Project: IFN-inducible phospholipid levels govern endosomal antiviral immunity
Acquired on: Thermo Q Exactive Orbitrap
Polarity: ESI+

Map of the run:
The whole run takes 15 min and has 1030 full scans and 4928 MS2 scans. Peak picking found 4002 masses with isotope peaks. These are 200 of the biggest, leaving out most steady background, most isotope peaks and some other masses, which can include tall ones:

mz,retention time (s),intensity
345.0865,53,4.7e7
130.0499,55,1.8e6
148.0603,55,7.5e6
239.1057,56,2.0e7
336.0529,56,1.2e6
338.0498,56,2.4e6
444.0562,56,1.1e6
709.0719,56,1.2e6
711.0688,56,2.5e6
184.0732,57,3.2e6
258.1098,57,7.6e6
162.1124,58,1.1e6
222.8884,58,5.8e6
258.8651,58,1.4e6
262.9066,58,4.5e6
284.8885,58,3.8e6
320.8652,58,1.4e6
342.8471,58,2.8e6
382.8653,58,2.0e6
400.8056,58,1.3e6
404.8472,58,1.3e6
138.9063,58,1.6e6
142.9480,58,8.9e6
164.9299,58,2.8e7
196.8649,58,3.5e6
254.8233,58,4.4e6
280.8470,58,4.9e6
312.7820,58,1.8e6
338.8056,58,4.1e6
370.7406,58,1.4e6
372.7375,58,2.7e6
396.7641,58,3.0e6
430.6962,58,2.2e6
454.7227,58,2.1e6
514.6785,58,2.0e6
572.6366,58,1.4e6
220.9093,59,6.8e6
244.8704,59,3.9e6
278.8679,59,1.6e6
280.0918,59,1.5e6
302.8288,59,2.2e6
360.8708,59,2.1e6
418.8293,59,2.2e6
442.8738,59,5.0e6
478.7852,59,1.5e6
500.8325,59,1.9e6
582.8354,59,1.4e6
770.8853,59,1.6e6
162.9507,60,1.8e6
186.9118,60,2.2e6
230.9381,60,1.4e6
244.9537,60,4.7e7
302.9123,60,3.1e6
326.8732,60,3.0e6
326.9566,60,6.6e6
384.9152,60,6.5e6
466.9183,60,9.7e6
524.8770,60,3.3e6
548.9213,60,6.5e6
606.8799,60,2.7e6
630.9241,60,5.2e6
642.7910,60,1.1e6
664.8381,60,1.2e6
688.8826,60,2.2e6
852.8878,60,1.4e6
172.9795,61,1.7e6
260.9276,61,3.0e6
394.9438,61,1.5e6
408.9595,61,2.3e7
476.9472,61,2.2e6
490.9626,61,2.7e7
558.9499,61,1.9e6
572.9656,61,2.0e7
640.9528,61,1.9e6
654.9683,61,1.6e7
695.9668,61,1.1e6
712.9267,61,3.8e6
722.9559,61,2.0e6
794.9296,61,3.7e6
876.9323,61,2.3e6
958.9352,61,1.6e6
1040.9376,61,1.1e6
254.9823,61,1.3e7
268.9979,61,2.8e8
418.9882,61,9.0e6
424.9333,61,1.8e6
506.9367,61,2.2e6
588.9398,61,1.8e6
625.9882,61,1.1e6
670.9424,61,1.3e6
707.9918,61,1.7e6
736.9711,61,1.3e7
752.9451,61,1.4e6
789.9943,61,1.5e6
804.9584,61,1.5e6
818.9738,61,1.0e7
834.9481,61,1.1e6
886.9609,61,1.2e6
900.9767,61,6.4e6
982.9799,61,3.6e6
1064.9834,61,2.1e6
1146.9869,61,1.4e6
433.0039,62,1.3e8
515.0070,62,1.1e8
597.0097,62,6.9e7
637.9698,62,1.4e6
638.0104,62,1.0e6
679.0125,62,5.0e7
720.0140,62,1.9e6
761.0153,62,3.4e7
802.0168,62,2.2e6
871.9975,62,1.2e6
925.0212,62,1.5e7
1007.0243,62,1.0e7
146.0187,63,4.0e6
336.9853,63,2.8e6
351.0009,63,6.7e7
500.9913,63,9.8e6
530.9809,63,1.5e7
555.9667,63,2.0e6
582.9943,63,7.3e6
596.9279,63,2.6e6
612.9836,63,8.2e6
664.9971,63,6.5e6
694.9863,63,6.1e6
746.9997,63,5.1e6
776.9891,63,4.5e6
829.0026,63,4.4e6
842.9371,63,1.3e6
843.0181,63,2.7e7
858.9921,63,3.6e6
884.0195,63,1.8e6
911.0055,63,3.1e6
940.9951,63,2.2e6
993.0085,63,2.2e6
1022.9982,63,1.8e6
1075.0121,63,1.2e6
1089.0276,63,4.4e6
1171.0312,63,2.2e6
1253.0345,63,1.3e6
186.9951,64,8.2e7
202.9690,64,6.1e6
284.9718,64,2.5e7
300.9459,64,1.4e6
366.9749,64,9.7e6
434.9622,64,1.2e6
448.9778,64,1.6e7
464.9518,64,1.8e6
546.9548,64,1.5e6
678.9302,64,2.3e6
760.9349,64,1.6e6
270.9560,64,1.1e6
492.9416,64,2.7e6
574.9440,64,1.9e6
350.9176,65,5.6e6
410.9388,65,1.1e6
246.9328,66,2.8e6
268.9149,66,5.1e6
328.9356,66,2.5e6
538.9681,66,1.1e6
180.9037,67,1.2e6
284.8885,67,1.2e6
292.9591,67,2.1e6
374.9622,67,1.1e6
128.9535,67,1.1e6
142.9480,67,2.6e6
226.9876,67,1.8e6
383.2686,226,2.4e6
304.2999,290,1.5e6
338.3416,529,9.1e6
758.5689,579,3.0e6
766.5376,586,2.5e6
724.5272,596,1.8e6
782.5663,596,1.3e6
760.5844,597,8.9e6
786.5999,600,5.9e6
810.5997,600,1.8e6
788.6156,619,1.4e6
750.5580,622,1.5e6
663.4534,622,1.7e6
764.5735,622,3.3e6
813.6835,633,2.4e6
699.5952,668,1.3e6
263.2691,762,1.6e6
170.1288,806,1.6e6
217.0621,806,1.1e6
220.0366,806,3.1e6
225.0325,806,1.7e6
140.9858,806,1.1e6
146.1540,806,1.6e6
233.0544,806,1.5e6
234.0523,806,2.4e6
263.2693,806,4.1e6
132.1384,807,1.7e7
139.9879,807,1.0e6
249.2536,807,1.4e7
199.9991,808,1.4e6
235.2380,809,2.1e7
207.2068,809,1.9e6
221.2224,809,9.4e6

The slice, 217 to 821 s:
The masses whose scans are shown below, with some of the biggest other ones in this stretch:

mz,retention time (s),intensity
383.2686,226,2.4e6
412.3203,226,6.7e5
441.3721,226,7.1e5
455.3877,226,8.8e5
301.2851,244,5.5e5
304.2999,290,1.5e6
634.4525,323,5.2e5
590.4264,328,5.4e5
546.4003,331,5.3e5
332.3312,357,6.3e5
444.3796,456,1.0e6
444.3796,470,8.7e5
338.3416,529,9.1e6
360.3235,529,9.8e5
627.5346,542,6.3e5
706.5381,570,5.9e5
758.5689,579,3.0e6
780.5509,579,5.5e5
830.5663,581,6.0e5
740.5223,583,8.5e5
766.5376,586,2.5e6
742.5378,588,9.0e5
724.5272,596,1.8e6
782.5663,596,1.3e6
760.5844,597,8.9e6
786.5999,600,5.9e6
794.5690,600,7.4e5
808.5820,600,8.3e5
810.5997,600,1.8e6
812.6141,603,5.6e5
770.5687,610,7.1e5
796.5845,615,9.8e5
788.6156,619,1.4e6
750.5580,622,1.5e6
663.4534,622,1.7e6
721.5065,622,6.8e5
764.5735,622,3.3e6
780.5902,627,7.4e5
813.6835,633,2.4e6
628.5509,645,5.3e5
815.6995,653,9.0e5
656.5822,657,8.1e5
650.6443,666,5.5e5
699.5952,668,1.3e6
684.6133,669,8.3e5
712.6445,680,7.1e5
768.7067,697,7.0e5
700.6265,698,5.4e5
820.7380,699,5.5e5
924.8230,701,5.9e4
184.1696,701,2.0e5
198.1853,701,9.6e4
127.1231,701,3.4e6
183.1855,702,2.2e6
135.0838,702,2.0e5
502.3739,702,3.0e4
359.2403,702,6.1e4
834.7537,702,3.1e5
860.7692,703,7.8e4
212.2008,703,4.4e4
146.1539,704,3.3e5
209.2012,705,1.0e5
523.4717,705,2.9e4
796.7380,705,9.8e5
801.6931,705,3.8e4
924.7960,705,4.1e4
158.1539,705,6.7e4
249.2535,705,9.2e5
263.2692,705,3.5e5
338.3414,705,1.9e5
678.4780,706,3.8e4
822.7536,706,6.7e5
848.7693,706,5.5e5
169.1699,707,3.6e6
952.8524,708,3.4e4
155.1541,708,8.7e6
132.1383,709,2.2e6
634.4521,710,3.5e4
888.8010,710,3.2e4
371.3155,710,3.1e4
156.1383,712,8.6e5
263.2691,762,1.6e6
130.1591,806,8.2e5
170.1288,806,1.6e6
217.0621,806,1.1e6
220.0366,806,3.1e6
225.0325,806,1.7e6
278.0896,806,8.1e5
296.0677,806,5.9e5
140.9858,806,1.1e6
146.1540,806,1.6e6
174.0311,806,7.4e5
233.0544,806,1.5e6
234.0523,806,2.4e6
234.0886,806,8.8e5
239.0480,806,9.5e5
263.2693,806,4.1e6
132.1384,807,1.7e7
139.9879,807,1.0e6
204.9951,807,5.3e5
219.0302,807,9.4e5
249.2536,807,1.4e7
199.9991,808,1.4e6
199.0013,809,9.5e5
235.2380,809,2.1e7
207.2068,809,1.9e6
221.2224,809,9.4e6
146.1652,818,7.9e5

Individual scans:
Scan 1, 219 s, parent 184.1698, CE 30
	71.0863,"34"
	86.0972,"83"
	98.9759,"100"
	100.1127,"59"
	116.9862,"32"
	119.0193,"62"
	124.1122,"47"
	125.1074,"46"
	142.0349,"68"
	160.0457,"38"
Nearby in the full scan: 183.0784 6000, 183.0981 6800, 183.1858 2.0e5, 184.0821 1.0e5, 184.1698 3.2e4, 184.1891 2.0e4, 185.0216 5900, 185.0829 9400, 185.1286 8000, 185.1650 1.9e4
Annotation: Tentative composition C11H22NO+. This spectrum alone may not be enough to confirm it. The spectrum may be mixed.

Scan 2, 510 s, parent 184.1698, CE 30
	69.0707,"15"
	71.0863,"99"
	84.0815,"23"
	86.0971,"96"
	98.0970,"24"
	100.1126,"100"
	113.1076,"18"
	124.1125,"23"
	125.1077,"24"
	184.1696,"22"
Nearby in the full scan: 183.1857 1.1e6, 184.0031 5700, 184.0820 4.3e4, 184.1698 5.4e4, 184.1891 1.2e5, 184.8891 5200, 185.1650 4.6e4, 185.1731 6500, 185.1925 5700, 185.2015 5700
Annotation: Ion C11H22NO+, likely [M+H]+ of C11H21NO; structure open. Confidence 0.84. The spectrum may be mixed.
Assigned peaks: 184.1696: C11H22NO+ precursor; 124.1125: C8H14N+ loss of C3H8O; 100.1126: C6H14N+ loss of C5H8O; 98.0970: C6H12N+ loss of C5H10O; 86.0971: C5H12N+ loss of C6H10O; 84.0815: C5H10N+ loss of C6H12O; 71.0863: C5H11+ loss of C6H11NO; 69.0707: C5H9+ loss of C6H13NO

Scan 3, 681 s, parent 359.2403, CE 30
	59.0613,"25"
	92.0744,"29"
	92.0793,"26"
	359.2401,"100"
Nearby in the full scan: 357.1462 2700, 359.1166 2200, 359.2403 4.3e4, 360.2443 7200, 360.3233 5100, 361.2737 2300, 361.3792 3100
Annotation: Ion formula C17H36NaO6+; adduct and structure open. Another ion of the same compound would help confirm this.

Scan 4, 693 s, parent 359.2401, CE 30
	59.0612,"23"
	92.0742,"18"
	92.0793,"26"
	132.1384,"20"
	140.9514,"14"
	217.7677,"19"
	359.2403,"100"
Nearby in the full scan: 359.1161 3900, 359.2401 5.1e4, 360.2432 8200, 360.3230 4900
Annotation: Ion formula C17H36NaO6+; adduct and structure open. Another ion of the same compound would help confirm this. Some main peaks are unassigned, so the spectrum may be mixed.

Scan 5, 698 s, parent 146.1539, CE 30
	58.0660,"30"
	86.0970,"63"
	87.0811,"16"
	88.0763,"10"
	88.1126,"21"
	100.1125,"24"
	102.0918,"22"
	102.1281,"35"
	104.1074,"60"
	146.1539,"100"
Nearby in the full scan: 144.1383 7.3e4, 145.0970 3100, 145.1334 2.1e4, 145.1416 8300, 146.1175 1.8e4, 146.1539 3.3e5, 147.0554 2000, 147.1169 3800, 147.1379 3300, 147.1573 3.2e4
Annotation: Ion formula C8H20NO+; adduct and structure open. Confidence 0.93. Class: Organonitrogen compounds.
Assigned peaks: 146.1539: C8H20NO+ precursor; 104.1074: C5H14NO+ loss of C3H6; 102.1281: C6H16N+ loss of C2H4O; 102.0918: C5H12NO+ loss of C3H8; 100.1125: C6H14N+ loss of C2H6O; 88.1126: C5H14N+ loss of C3H6O; 88.0763: C4H10NO+ loss of C4H10; 87.0811: C5H11O+ loss of C3H9N; 86.0970: C5H12N+ loss of C3H8O; 58.0660: C3H8N+ loss of C5H12O

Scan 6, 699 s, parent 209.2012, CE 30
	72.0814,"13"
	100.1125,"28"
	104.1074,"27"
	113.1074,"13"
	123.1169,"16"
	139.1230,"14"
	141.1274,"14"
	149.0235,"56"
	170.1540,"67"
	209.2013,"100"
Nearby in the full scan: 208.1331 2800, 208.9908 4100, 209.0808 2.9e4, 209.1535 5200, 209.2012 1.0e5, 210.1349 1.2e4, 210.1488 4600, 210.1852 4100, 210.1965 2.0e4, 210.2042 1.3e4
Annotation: Tentative composition C13H25N2+. This spectrum alone may not be enough to confirm it.

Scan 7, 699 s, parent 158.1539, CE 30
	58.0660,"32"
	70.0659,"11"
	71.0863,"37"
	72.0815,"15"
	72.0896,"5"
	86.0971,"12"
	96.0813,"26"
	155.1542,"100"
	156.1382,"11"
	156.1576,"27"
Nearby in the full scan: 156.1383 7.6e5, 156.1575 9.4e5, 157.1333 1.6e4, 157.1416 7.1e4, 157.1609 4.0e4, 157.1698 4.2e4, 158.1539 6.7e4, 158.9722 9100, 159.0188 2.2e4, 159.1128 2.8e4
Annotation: Ion C9H20NO+, likely [M+H]+ of C9H19NO; structure open.

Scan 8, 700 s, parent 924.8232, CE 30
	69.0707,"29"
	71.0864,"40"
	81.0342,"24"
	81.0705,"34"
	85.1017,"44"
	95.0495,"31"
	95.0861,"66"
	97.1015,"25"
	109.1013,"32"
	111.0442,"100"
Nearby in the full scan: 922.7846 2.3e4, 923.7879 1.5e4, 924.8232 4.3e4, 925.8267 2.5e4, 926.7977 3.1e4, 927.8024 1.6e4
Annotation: Ion C56H110NO8+, likely [M+NH4]+ of C56H106O8; structure open. Confidence 0.86.
Assigned peaks: 111.0442: C6H7O2+; 109.1013: C8H13+; 97.1015: C7H13+; 95.0861: C7H11+; 95.0495: C6H7O+; 85.1017: C6H13+; 81.0705: C6H9+; 81.0342: C5H5O+; 71.0864: C5H11+; 69.0707: C5H9+

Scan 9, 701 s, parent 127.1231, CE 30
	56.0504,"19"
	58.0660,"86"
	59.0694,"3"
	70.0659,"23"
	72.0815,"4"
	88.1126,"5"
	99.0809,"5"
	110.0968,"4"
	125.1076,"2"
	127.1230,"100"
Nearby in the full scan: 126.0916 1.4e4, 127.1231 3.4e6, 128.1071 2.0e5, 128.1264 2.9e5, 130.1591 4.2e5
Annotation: Ion formula C7H15N2+; adduct and structure open. Confidence 0.97.
Assigned peaks: 127.1230: C7H15N2+ precursor; 110.0968: C7H12N+ loss of NH3; 88.1126: C5H14N+ loss of C2HN; 72.0815: C4H10N+ loss of C3H5N; 70.0659: C4H8N+ loss of C3H7N; 58.0660: C3H8N+ loss of C4H7N; 56.0504: C3H6N+ loss of C4H9N

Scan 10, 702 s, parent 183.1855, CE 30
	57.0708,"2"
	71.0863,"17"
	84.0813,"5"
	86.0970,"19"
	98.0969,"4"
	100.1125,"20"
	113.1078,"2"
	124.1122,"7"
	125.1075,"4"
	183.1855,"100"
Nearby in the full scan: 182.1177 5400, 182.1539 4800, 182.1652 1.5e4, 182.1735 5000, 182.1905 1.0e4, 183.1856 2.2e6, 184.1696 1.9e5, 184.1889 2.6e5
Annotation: Ion formula C11H23N2+; adduct and structure open. Confidence 0.99.
Assigned peaks: 183.1855: C11H23N2+ precursor; 125.1075: C7H13N2+ loss of C4H10; 124.1122: C8H14N+ loss of C3H9N; 113.1078: C6H13N2+ loss of C5H10; 100.1125: C6H14N+ loss of C5H9N; 98.0969: C6H12N+ loss of C5H11N; 86.0970: C5H12N+ loss of C6H11N; 84.0813: C5H10N+ loss of C6H13N; 71.0863: C5H11+ loss of C6H12N2; 57.0708: C4H9+ loss of C7H14N2

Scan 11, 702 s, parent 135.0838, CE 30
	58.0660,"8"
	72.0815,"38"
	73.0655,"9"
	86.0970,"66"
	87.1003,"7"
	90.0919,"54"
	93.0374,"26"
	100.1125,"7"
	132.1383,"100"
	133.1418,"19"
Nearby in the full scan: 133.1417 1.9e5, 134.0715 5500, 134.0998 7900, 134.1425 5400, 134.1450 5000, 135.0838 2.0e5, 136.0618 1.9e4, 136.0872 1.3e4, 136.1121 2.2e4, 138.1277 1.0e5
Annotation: Mass differences fit C3H6 to 93.0374. Fragments with one fitting formula: 73.0655 C4H9O+, 72.0815 C4H10N+. No formula scored well. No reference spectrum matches.

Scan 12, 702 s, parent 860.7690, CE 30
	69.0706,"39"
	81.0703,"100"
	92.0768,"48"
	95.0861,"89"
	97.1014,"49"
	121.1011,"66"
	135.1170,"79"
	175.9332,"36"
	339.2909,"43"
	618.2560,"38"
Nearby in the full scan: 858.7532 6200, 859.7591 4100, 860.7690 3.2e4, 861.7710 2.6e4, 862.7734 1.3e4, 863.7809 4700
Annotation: Tentative composition C54H102NO6+.
Assigned peaks: 339.2909: C21H39O3+; 135.1170: C10H15+; 121.1011: C9H13+; 97.1014: C7H13+; 95.0861: C7H11+; 81.0703: C6H9+; 69.0706: C5H9+

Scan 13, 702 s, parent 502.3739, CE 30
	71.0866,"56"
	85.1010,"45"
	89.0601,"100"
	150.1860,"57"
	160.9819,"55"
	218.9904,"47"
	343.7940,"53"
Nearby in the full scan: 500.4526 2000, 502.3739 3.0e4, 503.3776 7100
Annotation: Tentative composition C27H52NO7+.

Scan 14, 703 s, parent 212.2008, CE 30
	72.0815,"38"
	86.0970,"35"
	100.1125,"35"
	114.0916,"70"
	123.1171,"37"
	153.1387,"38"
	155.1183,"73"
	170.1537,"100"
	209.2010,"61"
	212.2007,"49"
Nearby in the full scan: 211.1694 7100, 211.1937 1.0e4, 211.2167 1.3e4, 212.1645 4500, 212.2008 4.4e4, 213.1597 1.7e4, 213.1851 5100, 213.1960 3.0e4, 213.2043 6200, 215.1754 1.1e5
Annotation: Ion C13H26NO+, likely [M+H]+ of C13H25NO; structure open. Confidence 0.81.
Assigned peaks: 212.2007: C13H26NO+ precursor; 170.1537: C10H20NO+ loss of C3H6; 123.1171: C9H15+ loss of C4H11NO; 114.0916: C6H12NO+ loss of C7H14; 100.1125: C6H14N+ loss of C7H12O; 86.0970: C5H12N+ loss of C8H14O; 72.0815: C4H10N+ loss of C9H16O

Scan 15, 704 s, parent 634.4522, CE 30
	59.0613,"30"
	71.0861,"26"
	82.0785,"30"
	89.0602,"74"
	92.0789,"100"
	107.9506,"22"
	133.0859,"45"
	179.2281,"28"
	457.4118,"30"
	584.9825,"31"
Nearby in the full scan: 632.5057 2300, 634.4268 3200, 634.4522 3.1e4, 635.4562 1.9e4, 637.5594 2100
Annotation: Ion formula C33H64NO10+; adduct and structure open. A better scan would help confirm this. Some main peaks are unassigned, so the spectrum may be mixed.

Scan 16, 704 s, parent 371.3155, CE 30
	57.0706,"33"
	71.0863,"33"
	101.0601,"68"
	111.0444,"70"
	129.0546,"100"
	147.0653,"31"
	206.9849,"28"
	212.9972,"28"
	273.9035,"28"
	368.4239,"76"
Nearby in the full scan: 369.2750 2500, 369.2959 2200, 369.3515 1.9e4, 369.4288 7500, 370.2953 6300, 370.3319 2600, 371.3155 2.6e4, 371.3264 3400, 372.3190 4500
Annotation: Likely Di(2-ethylhexyl) adipate, CCCCC(CC)COC(=O)CCCCC(=O)OCC(CC)CCCC or a close isomer (C22H42O4, [M+H]+). Confidence 0.90.
Assigned peaks: 147.0653: C6H11O4+; 129.0546: C6H9O3+; 111.0444: C6H7O2+; 101.0601: C5H9O2+; 71.0863: C5H11+; 57.0706: C4H9+
Structure candidates for C22H42O4 [M+H]+, most likely first: Di(2-ethylhexyl) adipate, CCCCC(CC)COC(=O)CCCCC(=O)OCC(CC)CCCC (0.42); other (0.58)

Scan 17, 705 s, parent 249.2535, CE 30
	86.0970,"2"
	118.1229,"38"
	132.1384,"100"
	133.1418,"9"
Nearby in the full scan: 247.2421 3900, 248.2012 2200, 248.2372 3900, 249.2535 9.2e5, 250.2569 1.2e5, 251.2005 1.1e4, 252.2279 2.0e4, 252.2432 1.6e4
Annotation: Fragments with one fitting formula: 132.1384 C7H18NO+, 118.1229 C6H16NO+. No formula scored well. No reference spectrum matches.

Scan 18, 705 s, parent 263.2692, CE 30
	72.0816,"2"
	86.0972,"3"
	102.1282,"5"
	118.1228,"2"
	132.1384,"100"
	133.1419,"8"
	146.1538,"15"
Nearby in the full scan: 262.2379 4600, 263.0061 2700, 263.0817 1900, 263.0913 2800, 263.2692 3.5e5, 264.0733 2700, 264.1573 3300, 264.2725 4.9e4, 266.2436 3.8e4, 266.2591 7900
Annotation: Ion C14H35N2O2+, likely [2M+H]+ of C7H17NO; structure open. Confidence 0.74. Class: Organonitrogen compounds. Another ion of the same compound would help confirm this.
Assigned peaks: 146.1538: C8H20NO+ loss of C6H15NO; 132.1384: C7H18NO+ loss of C7H17NO; 102.1282: C6H16N+ loss of C8H19NO2

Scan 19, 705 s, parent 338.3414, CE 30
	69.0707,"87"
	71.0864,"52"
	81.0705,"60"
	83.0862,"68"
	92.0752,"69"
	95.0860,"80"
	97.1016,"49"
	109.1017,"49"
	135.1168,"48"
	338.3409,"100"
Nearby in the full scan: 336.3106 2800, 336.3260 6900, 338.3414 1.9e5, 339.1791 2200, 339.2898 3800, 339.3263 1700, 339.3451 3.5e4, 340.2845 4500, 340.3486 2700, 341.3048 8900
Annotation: Fragments with one fitting formula: 109.1017 C8H13+, 97.1016 C7H13+, 95.0860 C7H11+, 83.0862 C6H11+, 81.0705 C6H9+, 71.0864 C5H11+, 69.0707 C5H9+. No formula scored well. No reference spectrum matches.

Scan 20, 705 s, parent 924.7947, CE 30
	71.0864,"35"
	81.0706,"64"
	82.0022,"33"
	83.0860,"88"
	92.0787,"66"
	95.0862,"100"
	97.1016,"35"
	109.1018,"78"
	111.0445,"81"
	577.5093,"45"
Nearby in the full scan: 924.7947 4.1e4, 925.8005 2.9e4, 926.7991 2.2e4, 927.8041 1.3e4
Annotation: Tentative composition C59H104NO6+. What was isolated is the M+2 isotope of that ion. Confidence 0.69.

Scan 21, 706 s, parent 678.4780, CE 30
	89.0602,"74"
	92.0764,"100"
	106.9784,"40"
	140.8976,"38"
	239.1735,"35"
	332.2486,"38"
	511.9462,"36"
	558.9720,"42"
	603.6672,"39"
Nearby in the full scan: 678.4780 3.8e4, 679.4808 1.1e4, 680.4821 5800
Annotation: Tentative composition C35H68NO11+. A better scan would help confirm this. Some main peaks are unassigned, so the spectrum may be mixed.

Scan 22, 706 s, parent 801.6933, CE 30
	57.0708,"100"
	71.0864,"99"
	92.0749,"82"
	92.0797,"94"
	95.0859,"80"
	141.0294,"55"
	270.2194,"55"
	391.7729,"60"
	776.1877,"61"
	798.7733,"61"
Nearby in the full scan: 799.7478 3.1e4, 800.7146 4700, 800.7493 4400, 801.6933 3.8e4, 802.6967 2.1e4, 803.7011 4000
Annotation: Ion formula C49H94NaO6+; adduct and structure open. Another ion of the same compound would help confirm this. Some main peaks are unassigned, so the spectrum may be mixed.

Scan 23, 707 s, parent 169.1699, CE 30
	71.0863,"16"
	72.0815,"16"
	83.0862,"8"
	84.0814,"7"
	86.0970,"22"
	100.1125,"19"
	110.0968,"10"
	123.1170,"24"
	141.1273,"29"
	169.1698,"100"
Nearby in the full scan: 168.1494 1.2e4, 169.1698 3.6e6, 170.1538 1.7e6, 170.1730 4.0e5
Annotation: Tentative composition C10H21N2+. Confidence 0.56.
Assigned peaks: 169.1698: C10H21N2+ precursor; 123.1170: C9H15+ loss of CH6N2; 110.0968: C7H12N+ loss of C3H9N; 100.1125: C6H14N+ loss of C4H7N; 86.0970: C5H12N+ loss of C5H9N; 84.0814: C5H10N+ loss of C5H11N; 83.0862: C6H11+ loss of C4H10N2; 72.0815: C4H10N+ loss of C6H11N; 71.0863: C5H11+ loss of C5H10N2

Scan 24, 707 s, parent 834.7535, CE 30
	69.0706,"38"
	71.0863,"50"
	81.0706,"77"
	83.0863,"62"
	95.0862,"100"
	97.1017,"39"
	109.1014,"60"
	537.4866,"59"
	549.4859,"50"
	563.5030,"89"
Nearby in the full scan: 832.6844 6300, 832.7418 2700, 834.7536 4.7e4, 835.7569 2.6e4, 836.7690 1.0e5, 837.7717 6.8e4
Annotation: Ion C52H100NO6+, likely [M+NH4]+ of C52H96O6; structure open. Confidence 0.93. Class: Glycerolipids. A better scan would help confirm this.
Assigned peaks: 109.1014: C8H13+; 97.1017: C7H13+; 95.0862: C7H11+; 83.0863: C6H11+; 81.0706: C6H9+; 71.0863: C5H11+; 69.0706: C5H9+

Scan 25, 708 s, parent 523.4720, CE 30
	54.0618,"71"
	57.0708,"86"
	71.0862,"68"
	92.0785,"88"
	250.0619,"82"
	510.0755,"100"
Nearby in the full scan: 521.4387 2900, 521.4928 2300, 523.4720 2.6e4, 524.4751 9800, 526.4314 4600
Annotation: Tentative composition C33H63O4+. A better scan would help confirm this. Some main peaks are unassigned, so the spectrum may be mixed.

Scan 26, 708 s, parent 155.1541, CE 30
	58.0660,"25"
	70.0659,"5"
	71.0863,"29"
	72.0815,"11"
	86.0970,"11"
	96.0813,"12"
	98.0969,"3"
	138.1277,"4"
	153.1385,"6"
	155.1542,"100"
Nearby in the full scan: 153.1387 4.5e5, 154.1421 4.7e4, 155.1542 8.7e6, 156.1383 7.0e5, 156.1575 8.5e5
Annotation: Ion formula C9H19N2+; adduct and structure open. Confidence 0.98.
Assigned peaks: 155.1542: C9H19N2+ precursor; 138.1277: C9H16N+ loss of NH3; 98.0969: C6H12N+ loss of C3H7N; 96.0813: C6H10N+ loss of C3H9N; 86.0970: C5H12N+ loss of C4H7N; 72.0815: C4H10N+ loss of C5H9N; 71.0863: C5H11+ loss of C4H8N2; 70.0659: C4H8N+ loss of C5H11N; 58.0660: C3H8N+ loss of C6H11N

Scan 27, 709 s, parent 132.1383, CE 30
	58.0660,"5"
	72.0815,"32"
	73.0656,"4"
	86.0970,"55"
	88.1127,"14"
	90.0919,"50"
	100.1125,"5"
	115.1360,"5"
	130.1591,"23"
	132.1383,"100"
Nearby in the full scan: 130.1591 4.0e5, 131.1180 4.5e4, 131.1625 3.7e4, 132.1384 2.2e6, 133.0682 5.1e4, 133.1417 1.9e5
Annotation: Ion formula C7H18NO+; adduct and structure open. Confidence 1.00.
Assigned peaks: 132.1383: C7H18NO+ precursor; 100.1125: C6H14N+ loss of CH4O; 90.0919: C4H12NO+ loss of C3H6; 88.1127: C5H14N+ loss of C2H4O; 86.0970: C5H12N+ loss of C2H6O; 73.0656: C4H9O+ loss of C3H9N; 72.0815: C4H10N+ loss of C3H8O; 58.0660: C3H8N+ loss of C4H10O

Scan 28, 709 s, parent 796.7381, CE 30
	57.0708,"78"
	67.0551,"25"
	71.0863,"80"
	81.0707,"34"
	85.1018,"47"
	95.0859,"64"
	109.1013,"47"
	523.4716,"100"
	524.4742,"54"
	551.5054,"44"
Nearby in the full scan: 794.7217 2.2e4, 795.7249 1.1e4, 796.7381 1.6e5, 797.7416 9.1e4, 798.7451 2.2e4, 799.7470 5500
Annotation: Level 3: TG 46:0 | C49H94O6 | [M+NH4]+.
Assigned peaks: 551.5054: C35H67O4+; 109.1013: C8H13+; 95.0859: C7H11+; 85.1018: C6H13+; 81.0707: C6H9+; 71.0863: C5H11+; 67.0551: C5H7+; 57.0708: C4H9+

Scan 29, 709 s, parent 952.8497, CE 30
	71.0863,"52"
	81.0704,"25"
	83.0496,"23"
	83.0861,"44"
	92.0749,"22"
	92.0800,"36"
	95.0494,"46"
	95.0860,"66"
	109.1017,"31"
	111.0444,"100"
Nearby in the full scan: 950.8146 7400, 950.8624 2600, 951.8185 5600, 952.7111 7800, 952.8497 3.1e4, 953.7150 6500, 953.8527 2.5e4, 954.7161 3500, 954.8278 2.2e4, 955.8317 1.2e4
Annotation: Fragments with one fitting formula: 111.0444 C6H7O2+, 109.1017 C8H13+, 95.0860 C7H11+, 95.0494 C6H7O+, 83.0861 C6H11+, 83.0496 C5H7O+, 81.0704 C6H9+, 71.0863 C5H11+. No formula scored well. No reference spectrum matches.

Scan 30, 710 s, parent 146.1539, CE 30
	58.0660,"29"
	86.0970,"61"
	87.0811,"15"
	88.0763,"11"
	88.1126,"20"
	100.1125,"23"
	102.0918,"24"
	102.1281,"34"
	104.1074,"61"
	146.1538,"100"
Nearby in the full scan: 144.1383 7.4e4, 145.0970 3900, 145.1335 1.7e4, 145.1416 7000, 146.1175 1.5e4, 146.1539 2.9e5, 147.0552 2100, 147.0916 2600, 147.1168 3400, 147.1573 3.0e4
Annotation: Ion formula C8H20NO+; adduct and structure open. Confidence 0.93.
Assigned peaks: 146.1538: C8H20NO+ precursor; 104.1074: C5H14NO+ loss of C3H6; 102.1281: C6H16N+ loss of C2H4O; 102.0918: C5H12NO+ loss of C3H8; 100.1125: C6H14N+ loss of C2H6O; 88.1126: C5H14N+ loss of C3H6O; 88.0763: C4H10NO+ loss of C4H10; 87.0811: C5H11O+ loss of C3H9N; 86.0970: C5H12N+ loss of C3H8O; 58.0660: C3H8N+ loss of C5H12O

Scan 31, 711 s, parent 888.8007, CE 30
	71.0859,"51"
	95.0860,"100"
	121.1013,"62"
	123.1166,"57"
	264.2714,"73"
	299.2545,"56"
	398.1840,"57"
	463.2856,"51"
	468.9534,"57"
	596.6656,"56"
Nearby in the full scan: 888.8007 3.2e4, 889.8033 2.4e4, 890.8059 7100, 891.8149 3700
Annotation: Tentative composition C56H106NO6+.

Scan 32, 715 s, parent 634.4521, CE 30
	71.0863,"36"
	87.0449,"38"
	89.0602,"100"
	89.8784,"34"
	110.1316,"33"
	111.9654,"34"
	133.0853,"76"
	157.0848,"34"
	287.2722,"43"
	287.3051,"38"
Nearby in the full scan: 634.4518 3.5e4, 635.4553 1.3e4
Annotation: [M+NH4]+ of C33H60O10; best candidate, uncertain: Nonoxynol-9, CCCCCCCCCc1ccc(OCCOCCOCCOCCOCCOCCOCCOCCOCCO)cc1.

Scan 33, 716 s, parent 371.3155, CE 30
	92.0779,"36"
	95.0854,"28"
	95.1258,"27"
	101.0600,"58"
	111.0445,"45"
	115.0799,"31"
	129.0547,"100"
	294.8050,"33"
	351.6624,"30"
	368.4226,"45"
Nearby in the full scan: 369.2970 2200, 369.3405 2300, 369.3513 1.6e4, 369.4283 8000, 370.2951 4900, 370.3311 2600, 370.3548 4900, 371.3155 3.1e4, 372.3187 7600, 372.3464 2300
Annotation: Ion formula C22H43O4+; adduct and structure open. Confidence 0.96.
Assigned peaks: 129.0547: C6H9O3+; 111.0445: C6H7O2+; 101.0600: C5H9O2+; 95.0854: C7H11+

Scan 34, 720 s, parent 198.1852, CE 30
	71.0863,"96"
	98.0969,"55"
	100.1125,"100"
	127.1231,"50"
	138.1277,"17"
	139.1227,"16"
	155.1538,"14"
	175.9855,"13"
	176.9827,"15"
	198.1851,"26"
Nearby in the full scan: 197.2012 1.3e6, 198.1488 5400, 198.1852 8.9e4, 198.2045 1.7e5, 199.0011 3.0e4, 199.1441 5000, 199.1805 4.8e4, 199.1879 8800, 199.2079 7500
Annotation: Ion C12H24NO+, likely [M+H]+ of C12H23NO; structure open. Confidence 0.93.
Assigned peaks: 198.1851: C12H24NO+ precursor; 138.1277: C9H16N+ loss of C3H8O; 100.1125: C6H14N+ loss of C6H10O; 98.0969: C6H12N+ loss of C6H12O; 71.0863: C5H11+ loss of C7H13NO

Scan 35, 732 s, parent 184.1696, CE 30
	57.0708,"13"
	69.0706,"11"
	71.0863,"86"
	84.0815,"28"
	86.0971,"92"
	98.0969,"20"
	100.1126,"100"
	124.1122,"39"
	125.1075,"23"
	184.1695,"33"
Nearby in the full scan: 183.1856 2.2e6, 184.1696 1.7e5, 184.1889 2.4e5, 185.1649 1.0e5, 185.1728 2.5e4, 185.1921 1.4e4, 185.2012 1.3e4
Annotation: Ion C11H22NO+, likely [M+H]+ of C11H21NO; structure open. Confidence 0.84. The spectrum may be mixed.
Assigned peaks: 184.1695: C11H22NO+ precursor; 124.1122: C8H14N+ loss of C3H8O; 100.1126: C6H14N+ loss of C5H8O; 98.0969: C6H12N+ loss of C5H10O; 86.0971: C5H12N+ loss of C6H10O; 84.0815: C5H10N+ loss of C6H12O; 71.0863: C5H11+ loss of C6H11NO; 69.0706: C5H9+ loss of C6H13NO; 57.0708: C4H9+ loss of C7H13NO

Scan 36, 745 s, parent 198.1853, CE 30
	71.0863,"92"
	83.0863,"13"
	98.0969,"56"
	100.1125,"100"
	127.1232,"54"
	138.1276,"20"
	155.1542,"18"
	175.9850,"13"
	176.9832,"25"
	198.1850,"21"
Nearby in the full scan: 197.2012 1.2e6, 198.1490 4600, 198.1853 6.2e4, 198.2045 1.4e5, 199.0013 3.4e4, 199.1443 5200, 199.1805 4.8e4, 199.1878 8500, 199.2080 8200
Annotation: Ion C12H24NO+, likely [M+H]+ of C12H23NO; structure open. Confidence 0.93.
Assigned peaks: 198.1850: C12H24NO+ precursor; 138.1276: C9H16N+ loss of C3H8O; 100.1125: C6H14N+ loss of C6H10O; 98.0969: C6H12N+ loss of C6H12O; 83.0863: C6H11+ loss of C6H13NO; 71.0863: C5H11+ loss of C7H13NO

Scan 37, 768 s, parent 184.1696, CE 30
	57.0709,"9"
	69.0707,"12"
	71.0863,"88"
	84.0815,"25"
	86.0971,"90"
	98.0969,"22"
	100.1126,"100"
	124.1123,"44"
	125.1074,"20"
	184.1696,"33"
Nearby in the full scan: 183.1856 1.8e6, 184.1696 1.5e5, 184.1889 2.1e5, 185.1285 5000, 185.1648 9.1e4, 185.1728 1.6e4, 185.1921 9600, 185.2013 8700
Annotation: Ion C11H22NO+, likely [M+H]+ of C11H21NO; structure open. Confidence 0.84. The spectrum may be mixed.
Assigned peaks: 184.1696: C11H22NO+ precursor; 124.1123: C8H14N+ loss of C3H8O; 100.1126: C6H14N+ loss of C5H8O; 98.0969: C6H12N+ loss of C5H10O; 86.0971: C5H12N+ loss of C6H10O; 84.0815: C5H10N+ loss of C6H12O; 71.0863: C5H11+ loss of C6H11NO; 69.0707: C5H9+ loss of C6H13NO; 57.0709: C4H9+ loss of C7H13NO

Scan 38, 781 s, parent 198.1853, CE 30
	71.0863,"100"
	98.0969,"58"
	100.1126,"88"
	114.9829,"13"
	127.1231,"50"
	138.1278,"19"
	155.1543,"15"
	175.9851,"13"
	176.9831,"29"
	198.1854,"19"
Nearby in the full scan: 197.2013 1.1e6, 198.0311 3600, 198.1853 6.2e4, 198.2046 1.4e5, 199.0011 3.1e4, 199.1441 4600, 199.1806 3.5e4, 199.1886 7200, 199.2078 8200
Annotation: Ion C12H24NO+, likely [M+H]+ of C12H23NO; structure open. Confidence 0.93.
Assigned peaks: 198.1854: C12H24NO+ precursor; 138.1278: C9H16N+ loss of C3H8O; 100.1126: C6H14N+ loss of C6H10O; 98.0969: C6H12N+ loss of C6H12O; 71.0863: C5H11+ loss of C7H13NO

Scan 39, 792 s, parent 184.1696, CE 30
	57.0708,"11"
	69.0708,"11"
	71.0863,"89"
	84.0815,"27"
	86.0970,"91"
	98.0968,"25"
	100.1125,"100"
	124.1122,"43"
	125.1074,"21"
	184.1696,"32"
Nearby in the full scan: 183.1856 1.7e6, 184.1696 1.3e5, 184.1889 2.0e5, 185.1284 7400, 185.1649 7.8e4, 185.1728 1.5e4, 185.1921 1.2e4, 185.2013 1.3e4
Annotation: Ion C11H22NO+, likely [M+H]+ of C11H21NO; structure open. Confidence 0.84. The spectrum may be mixed.
Assigned peaks: 184.1696: C11H22NO+ precursor; 124.1122: C8H14N+ loss of C3H8O; 100.1125: C6H14N+ loss of C5H8O; 98.0968: C6H12N+ loss of C5H10O; 86.0970: C5H12N+ loss of C6H10O; 84.0815: C5H10N+ loss of C6H12O; 71.0863: C5H11+ loss of C6H11NO; 69.0708: C5H9+ loss of C6H13NO; 57.0708: C4H9+ loss of C7H13NO

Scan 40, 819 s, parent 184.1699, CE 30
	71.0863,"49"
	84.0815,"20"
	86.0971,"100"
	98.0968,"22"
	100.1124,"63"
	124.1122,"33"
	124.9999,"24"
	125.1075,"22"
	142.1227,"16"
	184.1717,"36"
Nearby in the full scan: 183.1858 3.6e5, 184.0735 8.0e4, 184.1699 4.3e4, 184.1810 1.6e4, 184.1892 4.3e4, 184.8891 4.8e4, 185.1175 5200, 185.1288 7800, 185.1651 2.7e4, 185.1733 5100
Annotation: Ion C11H22NO+, likely [M+H]+ of C11H21NO; structure open. Confidence 0.81. The spectrum may be mixed.
Assigned peaks: 184.1717: C11H22NO+ precursor; 142.1227: C8H16NO+ loss of C3H6; 124.1122: C8H14N+ loss of C3H8O; 100.1124: C6H14N+ loss of C5H8O; 98.0968: C6H12N+ loss of C5H10O; 86.0971: C5H12N+ loss of C6H10O; 84.0815: C5H10N+ loss of C6H12O; 71.0863: C5H11+ loss of C6H11NO

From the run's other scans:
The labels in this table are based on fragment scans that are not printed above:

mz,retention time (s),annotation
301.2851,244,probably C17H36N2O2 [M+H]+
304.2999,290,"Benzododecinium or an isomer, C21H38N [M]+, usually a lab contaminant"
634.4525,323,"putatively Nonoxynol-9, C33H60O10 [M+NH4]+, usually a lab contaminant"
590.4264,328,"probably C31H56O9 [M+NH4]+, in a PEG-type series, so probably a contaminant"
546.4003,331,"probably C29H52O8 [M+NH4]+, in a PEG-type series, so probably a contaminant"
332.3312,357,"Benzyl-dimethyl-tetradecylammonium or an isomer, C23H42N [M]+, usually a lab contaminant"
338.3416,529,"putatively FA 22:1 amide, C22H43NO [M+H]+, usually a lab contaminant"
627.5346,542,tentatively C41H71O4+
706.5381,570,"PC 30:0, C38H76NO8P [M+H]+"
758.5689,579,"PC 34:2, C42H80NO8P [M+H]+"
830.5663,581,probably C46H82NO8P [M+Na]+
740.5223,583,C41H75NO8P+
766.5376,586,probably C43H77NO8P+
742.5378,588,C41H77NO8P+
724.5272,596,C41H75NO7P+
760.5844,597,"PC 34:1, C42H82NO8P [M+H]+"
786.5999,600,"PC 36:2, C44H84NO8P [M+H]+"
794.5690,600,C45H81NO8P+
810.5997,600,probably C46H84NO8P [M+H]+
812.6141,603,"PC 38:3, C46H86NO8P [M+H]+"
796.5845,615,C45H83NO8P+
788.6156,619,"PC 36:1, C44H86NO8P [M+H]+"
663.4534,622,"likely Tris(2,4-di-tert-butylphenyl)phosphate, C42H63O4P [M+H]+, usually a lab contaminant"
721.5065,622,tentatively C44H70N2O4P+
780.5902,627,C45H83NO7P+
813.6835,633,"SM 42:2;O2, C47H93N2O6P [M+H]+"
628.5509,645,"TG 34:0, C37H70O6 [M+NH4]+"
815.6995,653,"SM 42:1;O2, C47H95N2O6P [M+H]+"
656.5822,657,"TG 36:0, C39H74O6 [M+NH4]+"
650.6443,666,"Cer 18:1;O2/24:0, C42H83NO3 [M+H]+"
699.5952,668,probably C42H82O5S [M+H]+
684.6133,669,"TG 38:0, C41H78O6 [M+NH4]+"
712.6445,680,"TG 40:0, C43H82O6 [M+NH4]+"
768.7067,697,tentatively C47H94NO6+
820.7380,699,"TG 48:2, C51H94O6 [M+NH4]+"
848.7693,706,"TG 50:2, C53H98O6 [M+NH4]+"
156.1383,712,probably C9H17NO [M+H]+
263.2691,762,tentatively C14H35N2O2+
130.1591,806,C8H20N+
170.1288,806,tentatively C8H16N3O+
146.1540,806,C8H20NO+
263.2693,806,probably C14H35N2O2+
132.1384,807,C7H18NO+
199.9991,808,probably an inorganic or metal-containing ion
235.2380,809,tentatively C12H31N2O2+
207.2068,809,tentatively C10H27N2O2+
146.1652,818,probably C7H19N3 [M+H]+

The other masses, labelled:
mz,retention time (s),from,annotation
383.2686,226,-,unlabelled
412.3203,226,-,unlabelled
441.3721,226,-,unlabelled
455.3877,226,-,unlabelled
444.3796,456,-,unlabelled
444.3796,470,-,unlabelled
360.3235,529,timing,"probably [M+Na]+ of the molecule that gives 338.3416 (putatively FA 22:1 amide), usually a lab contaminant"
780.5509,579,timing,probably [M+Na]+ of the molecule that gives 758.5689 (PC 34:2)
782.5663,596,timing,probably [M+Na]+ of the molecule that gives 760.5844 (PC 34:1)
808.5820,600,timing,probably [M+Na]+ of the molecule that gives 786.5999 (PC 36:2)
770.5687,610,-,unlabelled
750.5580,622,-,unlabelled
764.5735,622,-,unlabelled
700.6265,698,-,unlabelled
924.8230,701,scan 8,probably C56H106O8 [M+NH4]+
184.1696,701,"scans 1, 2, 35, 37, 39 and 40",probably C11H21NO [M+H]+ (the spectrum may be mixed)
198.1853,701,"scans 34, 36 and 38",probably C12H23NO [M+H]+
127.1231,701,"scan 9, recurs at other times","C7H15N2+ (perhaps background, or a peak's tail)"
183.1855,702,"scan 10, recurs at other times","C11H23N2+ (perhaps background, or a peak's tail)"
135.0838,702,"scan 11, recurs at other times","unlabelled (perhaps background, or a peak's tail)"
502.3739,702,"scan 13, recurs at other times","tentatively C27H52NO7+ (perhaps background, or a peak's tail)"
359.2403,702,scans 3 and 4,probably C17H36NaO6+
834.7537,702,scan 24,probably C52H96O6 [M+NH4]+
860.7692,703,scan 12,tentatively C54H102NO6+
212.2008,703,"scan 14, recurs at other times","probably C13H25NO [M+H]+ (perhaps background, or a peak's tail)"
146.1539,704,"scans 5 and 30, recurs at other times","C8H20NO+ (perhaps background, or a peak's tail)"
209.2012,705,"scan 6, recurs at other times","tentatively C13H25N2+ (perhaps background, or a peak's tail)"
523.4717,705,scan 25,tentatively C33H63O4+ (the spectrum may be mixed)
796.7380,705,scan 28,"TG 46:0, C49H94O6 [M+NH4]+"
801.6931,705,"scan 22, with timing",probably [M+Na]+ of the molecule that gives 796.7380 (TG 46:0)
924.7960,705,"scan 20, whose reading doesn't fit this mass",unlabelled
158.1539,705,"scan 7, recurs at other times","probably C9H19NO [M+H]+ (perhaps background, or a peak's tail)"
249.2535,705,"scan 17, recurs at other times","unlabelled (perhaps background, or a peak's tail)"
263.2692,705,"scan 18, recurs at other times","probably C7H17NO [2M+H]+ (perhaps background, or a peak's tail)"
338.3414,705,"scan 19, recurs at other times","unlabelled (perhaps background, or a peak's tail)"
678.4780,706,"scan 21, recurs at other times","tentatively C35H68NO11+ (the spectrum may be mixed) (perhaps background, or a peak's tail)"
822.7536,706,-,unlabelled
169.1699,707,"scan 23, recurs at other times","tentatively C10H21N2+ (perhaps background, or a peak's tail)"
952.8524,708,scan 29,unlabelled
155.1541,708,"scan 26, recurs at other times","C9H19N2+ (perhaps background, or a peak's tail)"
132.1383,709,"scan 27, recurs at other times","C7H18NO+ (perhaps background, or a peak's tail)"
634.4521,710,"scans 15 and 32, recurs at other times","tentatively Nonoxynol-9, C33H60O10 [M+NH4]+, usually a lab contaminant (perhaps background, or a peak's tail)"
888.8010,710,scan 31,tentatively C56H106NO6+
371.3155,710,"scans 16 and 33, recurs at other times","likely Di(2-ethylhexyl) adipate or an isomer, C22H42O4 [M+H]+, usually a lab contaminant (perhaps background, or a peak's tail)"
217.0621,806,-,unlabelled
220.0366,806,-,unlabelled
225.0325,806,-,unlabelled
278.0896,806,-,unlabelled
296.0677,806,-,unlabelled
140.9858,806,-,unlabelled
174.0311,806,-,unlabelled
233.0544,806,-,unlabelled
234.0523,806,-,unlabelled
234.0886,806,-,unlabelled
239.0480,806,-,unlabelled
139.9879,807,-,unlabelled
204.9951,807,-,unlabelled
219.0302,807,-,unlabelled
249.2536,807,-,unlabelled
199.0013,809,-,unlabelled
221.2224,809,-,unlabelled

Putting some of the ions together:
- At 529 s, 2 masses probably come from one molecule, putatively FA 22:1 amide (C22H43NO), usually a lab contaminant: 338.3416 [M+H]+ and 360.3235 [M+Na]+.
- At 579 s, 2 masses probably come from one molecule, PC 34:2 (C42H80NO8P): 758.5689 [M+H]+ and 780.5509 [M+Na]+.
- At 597 s, 2 masses probably come from one molecule, PC 34:1 (C42H82NO8P): 760.5844 [M+H]+ and 782.5663 [M+Na]+.
- At 600 s, 2 masses probably come from one molecule, PC 36:2 (C44H84NO8P): 786.5999 [M+H]+ and 808.5820 [M+Na]+.
- At 705 s, 2 masses probably come from one molecule, TG 46:0 (C49H94O6): 796.7380 [M+NH4]+ and 801.6931 [M+Na]+.